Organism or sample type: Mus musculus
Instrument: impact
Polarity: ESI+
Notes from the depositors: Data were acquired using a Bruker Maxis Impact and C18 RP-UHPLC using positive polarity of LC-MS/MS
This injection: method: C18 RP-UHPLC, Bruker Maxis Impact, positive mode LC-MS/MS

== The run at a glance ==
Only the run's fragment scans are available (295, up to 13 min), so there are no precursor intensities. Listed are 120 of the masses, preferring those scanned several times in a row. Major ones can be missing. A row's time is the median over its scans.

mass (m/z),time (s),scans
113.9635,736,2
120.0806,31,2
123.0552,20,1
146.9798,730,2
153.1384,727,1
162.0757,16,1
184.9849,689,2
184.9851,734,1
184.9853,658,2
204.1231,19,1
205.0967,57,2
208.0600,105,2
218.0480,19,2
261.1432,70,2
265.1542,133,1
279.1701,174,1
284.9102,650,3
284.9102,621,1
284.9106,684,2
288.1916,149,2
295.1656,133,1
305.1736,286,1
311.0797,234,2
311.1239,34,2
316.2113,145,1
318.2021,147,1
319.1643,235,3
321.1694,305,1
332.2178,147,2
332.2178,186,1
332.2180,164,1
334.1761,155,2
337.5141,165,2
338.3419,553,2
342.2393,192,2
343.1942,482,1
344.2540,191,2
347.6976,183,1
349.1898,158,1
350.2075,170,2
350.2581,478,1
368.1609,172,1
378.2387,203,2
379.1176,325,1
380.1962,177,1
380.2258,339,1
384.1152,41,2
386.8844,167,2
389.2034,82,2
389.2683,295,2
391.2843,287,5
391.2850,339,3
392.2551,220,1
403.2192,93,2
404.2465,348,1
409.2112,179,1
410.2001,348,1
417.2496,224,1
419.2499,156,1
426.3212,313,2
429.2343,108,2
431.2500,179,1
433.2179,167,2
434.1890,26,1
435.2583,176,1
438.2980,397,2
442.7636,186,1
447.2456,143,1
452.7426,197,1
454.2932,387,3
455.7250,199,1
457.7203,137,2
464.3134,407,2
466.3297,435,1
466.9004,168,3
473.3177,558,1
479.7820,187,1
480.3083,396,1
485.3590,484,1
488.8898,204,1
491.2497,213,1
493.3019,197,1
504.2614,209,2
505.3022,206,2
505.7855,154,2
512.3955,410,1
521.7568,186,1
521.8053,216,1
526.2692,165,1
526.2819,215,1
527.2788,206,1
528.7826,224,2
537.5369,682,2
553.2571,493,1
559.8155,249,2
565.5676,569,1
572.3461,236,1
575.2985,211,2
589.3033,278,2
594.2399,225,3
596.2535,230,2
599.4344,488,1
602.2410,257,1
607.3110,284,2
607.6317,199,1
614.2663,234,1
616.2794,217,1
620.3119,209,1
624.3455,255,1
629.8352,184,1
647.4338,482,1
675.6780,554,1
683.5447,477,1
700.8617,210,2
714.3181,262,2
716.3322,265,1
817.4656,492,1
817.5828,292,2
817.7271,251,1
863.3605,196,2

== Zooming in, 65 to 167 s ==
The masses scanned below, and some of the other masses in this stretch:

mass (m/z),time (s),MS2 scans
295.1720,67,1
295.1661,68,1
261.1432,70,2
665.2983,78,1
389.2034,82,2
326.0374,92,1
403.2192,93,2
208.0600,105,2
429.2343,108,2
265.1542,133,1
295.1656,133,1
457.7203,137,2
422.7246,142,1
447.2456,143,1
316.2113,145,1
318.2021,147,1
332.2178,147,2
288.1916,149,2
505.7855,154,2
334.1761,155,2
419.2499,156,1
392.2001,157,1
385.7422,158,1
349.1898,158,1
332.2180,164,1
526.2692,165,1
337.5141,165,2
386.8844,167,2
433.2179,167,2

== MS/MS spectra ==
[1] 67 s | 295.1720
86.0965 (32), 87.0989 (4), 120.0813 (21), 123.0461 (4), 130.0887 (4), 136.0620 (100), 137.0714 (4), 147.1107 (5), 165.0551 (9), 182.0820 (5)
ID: Fragments with one fitting formula: 86.0965 C5H12N+. Often a marker: 86.0965 (leucine or isoleucine immonium); isomers are possible. No formula scored well. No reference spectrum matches.

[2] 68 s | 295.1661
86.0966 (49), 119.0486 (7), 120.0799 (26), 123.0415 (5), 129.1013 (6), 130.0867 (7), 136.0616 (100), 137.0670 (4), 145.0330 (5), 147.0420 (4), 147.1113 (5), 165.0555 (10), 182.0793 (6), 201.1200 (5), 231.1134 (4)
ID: Ion formula C15H23N2O4+; adduct and structure open. This scan alone may not settle the call.

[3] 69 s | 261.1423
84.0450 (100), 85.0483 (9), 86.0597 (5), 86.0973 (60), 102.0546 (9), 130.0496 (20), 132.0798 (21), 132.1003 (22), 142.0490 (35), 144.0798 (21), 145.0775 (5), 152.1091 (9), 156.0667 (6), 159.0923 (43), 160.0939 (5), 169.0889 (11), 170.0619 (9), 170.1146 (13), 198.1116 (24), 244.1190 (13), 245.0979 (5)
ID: Mass differences fit C5H7NO3 to 132.1003. Fragments with one fitting formula: 144.0798 C10H10N+, 142.0490 C6H8NO3+, 132.0798 C9H10N+, 130.0496 C5H8NO3+, 102.0546 C4H8NO2+. No formula scored well. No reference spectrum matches.

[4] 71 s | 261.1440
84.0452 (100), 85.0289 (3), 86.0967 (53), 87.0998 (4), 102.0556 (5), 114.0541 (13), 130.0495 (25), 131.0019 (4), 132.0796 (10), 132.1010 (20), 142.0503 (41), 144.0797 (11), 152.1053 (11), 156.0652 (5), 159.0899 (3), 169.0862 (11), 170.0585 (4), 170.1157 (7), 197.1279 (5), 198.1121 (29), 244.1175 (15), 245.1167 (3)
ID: Ion formula C11H21N2O5+; adduct and structure open. Confidence 1.00. Likely class: Carboxylic acids and derivatives.
Peaks: 244.1175: C11H18NO5+; 198.1121: C10H16NO3+; 197.1279: C10H17N2O2+; 169.0862: C9H13O3+; 156.0652: C7H10NO3+; 144.0797: C10H10N+; 142.0503: C6H8NO3+; 132.1010: C6H14NO2+; 132.0796: C9H10N+; 130.0495: C5H8NO3+; 114.0541: C5H8NO2+; 102.0556: C4H8NO2+; 86.0967: C5H12N+

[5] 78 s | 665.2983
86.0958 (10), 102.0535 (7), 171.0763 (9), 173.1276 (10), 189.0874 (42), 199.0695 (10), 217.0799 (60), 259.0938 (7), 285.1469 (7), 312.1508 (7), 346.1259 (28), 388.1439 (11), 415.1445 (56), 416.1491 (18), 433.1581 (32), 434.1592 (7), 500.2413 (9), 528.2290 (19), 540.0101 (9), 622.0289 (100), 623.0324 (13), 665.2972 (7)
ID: Ion C26H45N6O14+, likely [M+H]+ of C26H44N6O14; structure open. Confidence 0.93. Likely class: Polypeptides.
Peaks: 665.2972: C26H45N6O14+ precursor; 500.2413: C19H38N3O12+; 433.1581: C18H27NO11+•; 312.1508: C9H22N5O7+; 285.1469: C18H21O3+; 259.0938: C11H11N6O2+; 217.0799: C6H11N5O4+•; 199.0695: C6H9N5O3+•; 173.1276: C8H17N2O2+; 171.0763: C7H11N2O3+; 86.0958: C5H12N+

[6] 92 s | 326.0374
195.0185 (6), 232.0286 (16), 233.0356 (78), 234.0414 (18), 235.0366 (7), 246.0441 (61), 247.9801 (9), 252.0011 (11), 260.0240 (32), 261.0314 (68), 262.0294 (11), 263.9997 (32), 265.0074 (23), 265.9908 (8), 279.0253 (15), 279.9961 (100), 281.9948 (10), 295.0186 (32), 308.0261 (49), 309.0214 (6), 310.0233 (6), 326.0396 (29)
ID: Ion formula C11H12N5O3S2+; adduct and structure open. Confidence 0.95.
Peaks: 326.0396: C11H12N5O3S2+ precursor; 308.0261: C11H10N5O2S2+; 295.0186: C10H9N5O2S2+•; 265.0074: C9H7N5OS2+•; 263.9997: C9H6N5OS2+; 261.0314: C10H7N5O2S+•; 260.0240: C10H6N5O2S+; 252.0011: C8H6N5OS2+; 246.0441: C10H8N5OS+; 233.0356: C9H7N5OS+•; 232.0286: C9H6N5OS+

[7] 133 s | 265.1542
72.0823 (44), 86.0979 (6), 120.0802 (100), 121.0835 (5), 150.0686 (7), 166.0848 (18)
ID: Ion C14H21N2O3+, likely [M+H]+ of C14H20N2O3; structure open. Confidence 0.91. Likely class: Carboxylic acids and derivatives. This scan alone may not settle the call.
Peaks: 120.0802: C8H10N+

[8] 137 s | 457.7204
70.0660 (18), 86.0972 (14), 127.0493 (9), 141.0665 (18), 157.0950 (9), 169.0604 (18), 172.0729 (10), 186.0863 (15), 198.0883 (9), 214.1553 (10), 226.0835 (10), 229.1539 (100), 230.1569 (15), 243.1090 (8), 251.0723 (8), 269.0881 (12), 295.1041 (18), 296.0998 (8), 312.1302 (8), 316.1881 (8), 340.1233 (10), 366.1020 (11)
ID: Fragments with one fitting formula: 127.0493 C5H7N2O2+. No formula scored well. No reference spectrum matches.

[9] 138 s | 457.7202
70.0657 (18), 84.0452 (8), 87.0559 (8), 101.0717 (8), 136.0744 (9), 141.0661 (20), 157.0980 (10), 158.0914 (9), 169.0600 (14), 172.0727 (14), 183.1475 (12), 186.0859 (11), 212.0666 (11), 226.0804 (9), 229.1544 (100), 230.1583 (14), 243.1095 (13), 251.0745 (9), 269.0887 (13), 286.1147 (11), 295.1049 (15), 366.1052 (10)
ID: Fragments with one fitting formula: 169.0600 C7H9N2O3+, 158.0914 C6H12N3O2+, 87.0559 C3H7N2O+, 70.0657 C4H8N+. Often a marker: 70.0657 (proline immonium); isomers are possible. No formula scored well. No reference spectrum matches.

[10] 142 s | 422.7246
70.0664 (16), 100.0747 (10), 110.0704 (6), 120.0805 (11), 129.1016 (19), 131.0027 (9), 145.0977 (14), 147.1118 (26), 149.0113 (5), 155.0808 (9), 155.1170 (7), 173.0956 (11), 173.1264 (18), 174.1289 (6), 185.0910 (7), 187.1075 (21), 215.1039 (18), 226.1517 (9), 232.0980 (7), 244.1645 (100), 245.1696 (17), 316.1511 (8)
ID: Fragments with one fitting formula: 147.1118 C6H15N2O2+, 120.0805 C8H10N+, 110.0704 C5H8N3+. No formula scored well. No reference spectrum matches.

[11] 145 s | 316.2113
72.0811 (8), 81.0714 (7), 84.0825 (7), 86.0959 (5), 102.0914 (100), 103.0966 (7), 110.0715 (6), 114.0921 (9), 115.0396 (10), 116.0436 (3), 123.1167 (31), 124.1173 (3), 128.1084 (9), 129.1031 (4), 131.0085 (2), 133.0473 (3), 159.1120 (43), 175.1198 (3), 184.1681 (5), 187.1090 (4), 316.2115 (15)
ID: Ion C16H30NO5+, likely [M+H]+ of C16H29NO5; structure open. This scan alone may not settle the call. Confidence 0.85.
Peaks: 316.2115: C16H30NO5+ precursor; 184.1681: C11H22NO+; 123.1167: C9H15+; 115.0396: C5H7O3+; 102.0914: C5H12NO+; 86.0959: C5H12N+; 72.0811: C4H10N+
Chance of each structure for C16H29NO5 [M+H]+: 0.09 COC(=O)CCC(=O)OCCN1C(C)(C)CC(O)CC1(C)C; 0.03 CC1(C)CC(OC(=O)CCCC(=O)O)CC(C)(C)N1CCO (in silico); 0.88 other

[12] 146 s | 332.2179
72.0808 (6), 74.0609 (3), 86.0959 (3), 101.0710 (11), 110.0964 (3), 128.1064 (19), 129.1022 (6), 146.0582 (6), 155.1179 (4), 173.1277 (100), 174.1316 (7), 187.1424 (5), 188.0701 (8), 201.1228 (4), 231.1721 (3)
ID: Ion C15H30N3O5+, likely [M+H]+ of C15H29N3O5; structure open. Confidence 0.99. Likely class: Carboxylic acids and derivatives.
Peaks: 173.1277: C8H17N2O2+; 155.1179: C8H15N2O+; 129.1022: C6H13N2O+; 128.1064: C7H14NO+; 101.0710: C4H9N2O+; 72.0808: C4H10N+
Chance of each structure for C15H29N3O5 [M+H]+: 0.19 Thr-Val-Ile, CCC(C)C(NC(=O)C(NC(=O)C(N)C(C)O)C(C)C)C(=O)O; 0.17 Thr-Val-Leu, CC(C)CC(NC(=O)C(NC(=O)C(N)C(C)O)C(C)C)C(=O)O; 0.64 other

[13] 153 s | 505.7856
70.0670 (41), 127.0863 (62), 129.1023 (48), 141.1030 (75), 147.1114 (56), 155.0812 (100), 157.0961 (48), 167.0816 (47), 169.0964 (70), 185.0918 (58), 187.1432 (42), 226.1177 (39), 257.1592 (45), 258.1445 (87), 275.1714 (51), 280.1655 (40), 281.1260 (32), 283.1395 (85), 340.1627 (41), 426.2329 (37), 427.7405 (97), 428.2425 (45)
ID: Fragments with one fitting formula: 129.1023 C6H13N2O+. No formula scored well. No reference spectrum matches.

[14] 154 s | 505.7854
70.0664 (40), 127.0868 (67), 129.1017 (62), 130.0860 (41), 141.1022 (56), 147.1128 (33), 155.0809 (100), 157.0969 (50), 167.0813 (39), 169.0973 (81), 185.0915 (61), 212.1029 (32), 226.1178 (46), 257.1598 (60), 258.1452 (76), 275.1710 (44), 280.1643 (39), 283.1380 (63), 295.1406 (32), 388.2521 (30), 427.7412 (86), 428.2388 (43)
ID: Fragments with one fitting formula: 141.1022 C7H13N2O+, 130.0860 C6H12NO2+, 127.0868 C6H11N2O+. No formula scored well. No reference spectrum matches.

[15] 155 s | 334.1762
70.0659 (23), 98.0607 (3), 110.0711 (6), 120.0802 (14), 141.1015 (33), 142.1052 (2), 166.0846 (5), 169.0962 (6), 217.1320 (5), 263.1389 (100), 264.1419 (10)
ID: [M+H]+ of C17H23N3O4; probably Ala-Pro-Phe, CC(N)C(=O)N1CCCC1C(=O)NC(Cc1ccccc1)C(=O)O or a near isomer. Confidence 0.74. Likely class: Polypeptides.
Peaks: 263.1389: C14H19N2O3+; 217.1320: C13H17N2O+; 169.0962: C8H13N2O2+; 141.1015: C7H13N2O+; 120.0802: C8H10N+; 110.0711: C5H8N3+; 70.0659: C4H8N+

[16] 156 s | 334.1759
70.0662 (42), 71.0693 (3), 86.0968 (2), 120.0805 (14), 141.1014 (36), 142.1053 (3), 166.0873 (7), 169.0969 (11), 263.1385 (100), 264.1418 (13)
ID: [M+H]+ of C17H23N3O4; probably Ala-Pro-Phe, CC(N)C(=O)N1CCCC1C(=O)NC(Cc1ccccc1)C(=O)O or a near isomer. Confidence 0.74. Likely class: Polypeptides.
Peaks: 263.1385: C14H19N2O3+; 169.0969: C8H13N2O2+; 141.1014: C7H13N2O+; 120.0805: C8H10N+

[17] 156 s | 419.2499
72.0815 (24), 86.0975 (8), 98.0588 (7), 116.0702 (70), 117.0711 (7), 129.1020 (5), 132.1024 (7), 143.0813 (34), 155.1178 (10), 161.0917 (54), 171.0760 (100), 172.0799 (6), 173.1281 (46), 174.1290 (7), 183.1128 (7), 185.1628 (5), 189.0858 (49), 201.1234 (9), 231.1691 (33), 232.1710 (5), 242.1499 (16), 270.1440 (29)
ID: Tentatively CC(C)CC(NC(=O)C(NC(=O)C(NC(=O)C(N)CO)C(C)O)C(C)C)C(=O)O or a related isomer (C18H34N4O7, [M+H]+). Confidence 0.51. Likely class: Carboxylic acids and derivatives.
Peaks: 270.1440: C12H20N3O4+; 242.1499: C11H20N3O3+; 231.1691: C11H23N2O3+; 201.1234: C9H17N2O3+; 189.0858: C7H13N2O4+; 183.1128: C9H15N2O2+; 173.1281: C8H17N2O2+; 171.0760: C7H11N2O3+; 161.0917: C6H13N2O3+; 155.1178: C8H15N2O+; 143.0813: C6H11N2O2+; 132.1024: C6H14NO2+; 129.1020: C6H13N2O+; 116.0702: C5H10NO2+; 72.0815: C4H10N+
Chance of each structure for C18H34N4O7 [M+H]+: 0.22 CC(C)CC(NC(=O)C(NC(=O)C(NC(=O)C(N)CO)C(C)O)C(C)C)C(=O)O; 0.04 CCC(C)C(NC(=O)C(NC(=O)C(NC(=O)C(N)CO)C(C)O)C(C)C)C(=O)O (in silico); 0.74 other

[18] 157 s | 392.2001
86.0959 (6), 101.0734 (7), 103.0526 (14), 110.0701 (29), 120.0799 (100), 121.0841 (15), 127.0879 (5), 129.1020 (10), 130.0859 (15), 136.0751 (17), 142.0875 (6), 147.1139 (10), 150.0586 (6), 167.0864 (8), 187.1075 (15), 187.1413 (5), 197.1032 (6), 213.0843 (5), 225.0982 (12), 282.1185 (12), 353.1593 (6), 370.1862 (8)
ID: Fragments with one fitting formula: 120.0799 C8H10N+, 110.0701 C5H8N3+, 86.0959 C5H12N+. Often a marker: 120.0799 (phenylalanine immonium), 110.0701 (histidine immonium); isomers are possible. No formula scored well. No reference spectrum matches.

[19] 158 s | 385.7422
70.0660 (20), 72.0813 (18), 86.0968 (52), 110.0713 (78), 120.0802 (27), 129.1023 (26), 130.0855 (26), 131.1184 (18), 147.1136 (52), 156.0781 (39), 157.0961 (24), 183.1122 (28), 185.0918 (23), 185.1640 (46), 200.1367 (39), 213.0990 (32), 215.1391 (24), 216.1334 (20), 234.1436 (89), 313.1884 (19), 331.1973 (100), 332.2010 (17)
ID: Fragments with one fitting formula: 131.1184 C6H15N2O+, 129.1023 C6H13N2O+, 120.0802 C8H10N+, 86.0968 C5H12N+, 72.0813 C4H10N+. Often a marker: 120.0802 (phenylalanine immonium), 86.0968 (leucine or isoleucine immonium); isomers are possible. No formula scored well. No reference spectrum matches.

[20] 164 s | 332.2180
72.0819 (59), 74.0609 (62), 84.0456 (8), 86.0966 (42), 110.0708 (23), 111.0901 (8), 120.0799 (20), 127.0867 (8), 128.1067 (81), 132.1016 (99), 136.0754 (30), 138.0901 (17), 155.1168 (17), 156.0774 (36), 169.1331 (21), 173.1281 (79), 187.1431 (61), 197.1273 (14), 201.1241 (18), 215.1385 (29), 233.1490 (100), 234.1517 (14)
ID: Ion C15H30N3O5+, likely [M+H]+ of C15H29N3O5; structure open. Confidence 1.00. Likely class: Polypeptides.
Peaks: 233.1490: C10H21N2O4+; 215.1385: C10H19N2O3+; 197.1273: C10H17N2O2+; 187.1431: C9H19N2O2+; 173.1281: C8H17N2O2+; 169.1331: C9H17N2O+; 155.1168: C8H15N2O+; 138.0901: C8H12NO+; 136.0754: C8H10NO+; 132.1016: C6H14NO2+; 128.1067: C7H14NO+; 127.0867: C6H11N2O+; 120.0799: C8H10N+; 110.0708: C5H8N3+; 86.0966: C5H12N+
Chance of each structure for C15H29N3O5 [M+H]+: 0.09 Val-Thr-Ile, CCC(C)C(NC(=O)C(NC(=O)C(N)C(C)C)C(C)O)C(=O)O; 0.04 Val-Thr-Leu, CC(C)CC(NC(=O)C(NC(=O)C(N)C(C)C)C(C)O)C(=O)O; 0.87 other

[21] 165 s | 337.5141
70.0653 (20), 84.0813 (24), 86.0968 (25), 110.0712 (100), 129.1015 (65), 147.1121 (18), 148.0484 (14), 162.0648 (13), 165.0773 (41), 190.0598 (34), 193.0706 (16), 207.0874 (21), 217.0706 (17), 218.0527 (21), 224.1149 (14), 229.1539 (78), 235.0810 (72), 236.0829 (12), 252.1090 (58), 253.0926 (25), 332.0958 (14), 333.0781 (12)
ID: Fragments with one fitting formula: 86.0968 C5H12N+, 84.0813 C5H10N+, 70.0653 C4H8N+. Often a marker: 86.0968 (leucine or isoleucine immonium), 84.0813 (lysine or pipecolate immonium), 70.0653 (proline immonium); isomers are possible. No formula scored well. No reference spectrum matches.

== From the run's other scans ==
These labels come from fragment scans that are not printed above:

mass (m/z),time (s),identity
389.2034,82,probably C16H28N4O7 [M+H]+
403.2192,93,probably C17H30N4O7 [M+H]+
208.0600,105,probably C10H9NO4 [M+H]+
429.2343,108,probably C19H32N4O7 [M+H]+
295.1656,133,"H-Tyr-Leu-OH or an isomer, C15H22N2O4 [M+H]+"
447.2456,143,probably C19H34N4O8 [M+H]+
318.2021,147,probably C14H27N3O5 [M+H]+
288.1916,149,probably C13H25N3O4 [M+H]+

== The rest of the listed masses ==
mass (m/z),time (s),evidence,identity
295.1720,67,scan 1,unknown
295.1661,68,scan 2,probably C15H23N2O4+
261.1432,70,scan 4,C11H21N2O5+
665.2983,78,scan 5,probably C26H44N6O14 [M+H]+
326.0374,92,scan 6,C11H12N5O3S2+
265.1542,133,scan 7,probably C14H20N2O3 [M+H]+
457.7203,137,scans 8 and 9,unknown
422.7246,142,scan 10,unknown
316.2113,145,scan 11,probably C16H29NO5 [M+H]+
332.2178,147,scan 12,probably C15H29N3O5 [M+H]+
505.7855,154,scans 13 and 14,unknown
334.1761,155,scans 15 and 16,"likely Ala-Pro-Phe or an isomer, C17H23N3O4 [M+H]+"
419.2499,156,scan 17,"tentatively CC(C)CC(NC(=O)C(NC(=O)C(NC(=O)C(N)CO)C(C)O)C(C)C)C(=O)O or an isomer, C18H34N4O7 [M+H]+"
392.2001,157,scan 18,unknown
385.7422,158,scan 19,unknown
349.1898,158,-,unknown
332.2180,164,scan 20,probably C15H29N3O5 [M+H]+
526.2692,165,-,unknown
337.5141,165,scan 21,unknown
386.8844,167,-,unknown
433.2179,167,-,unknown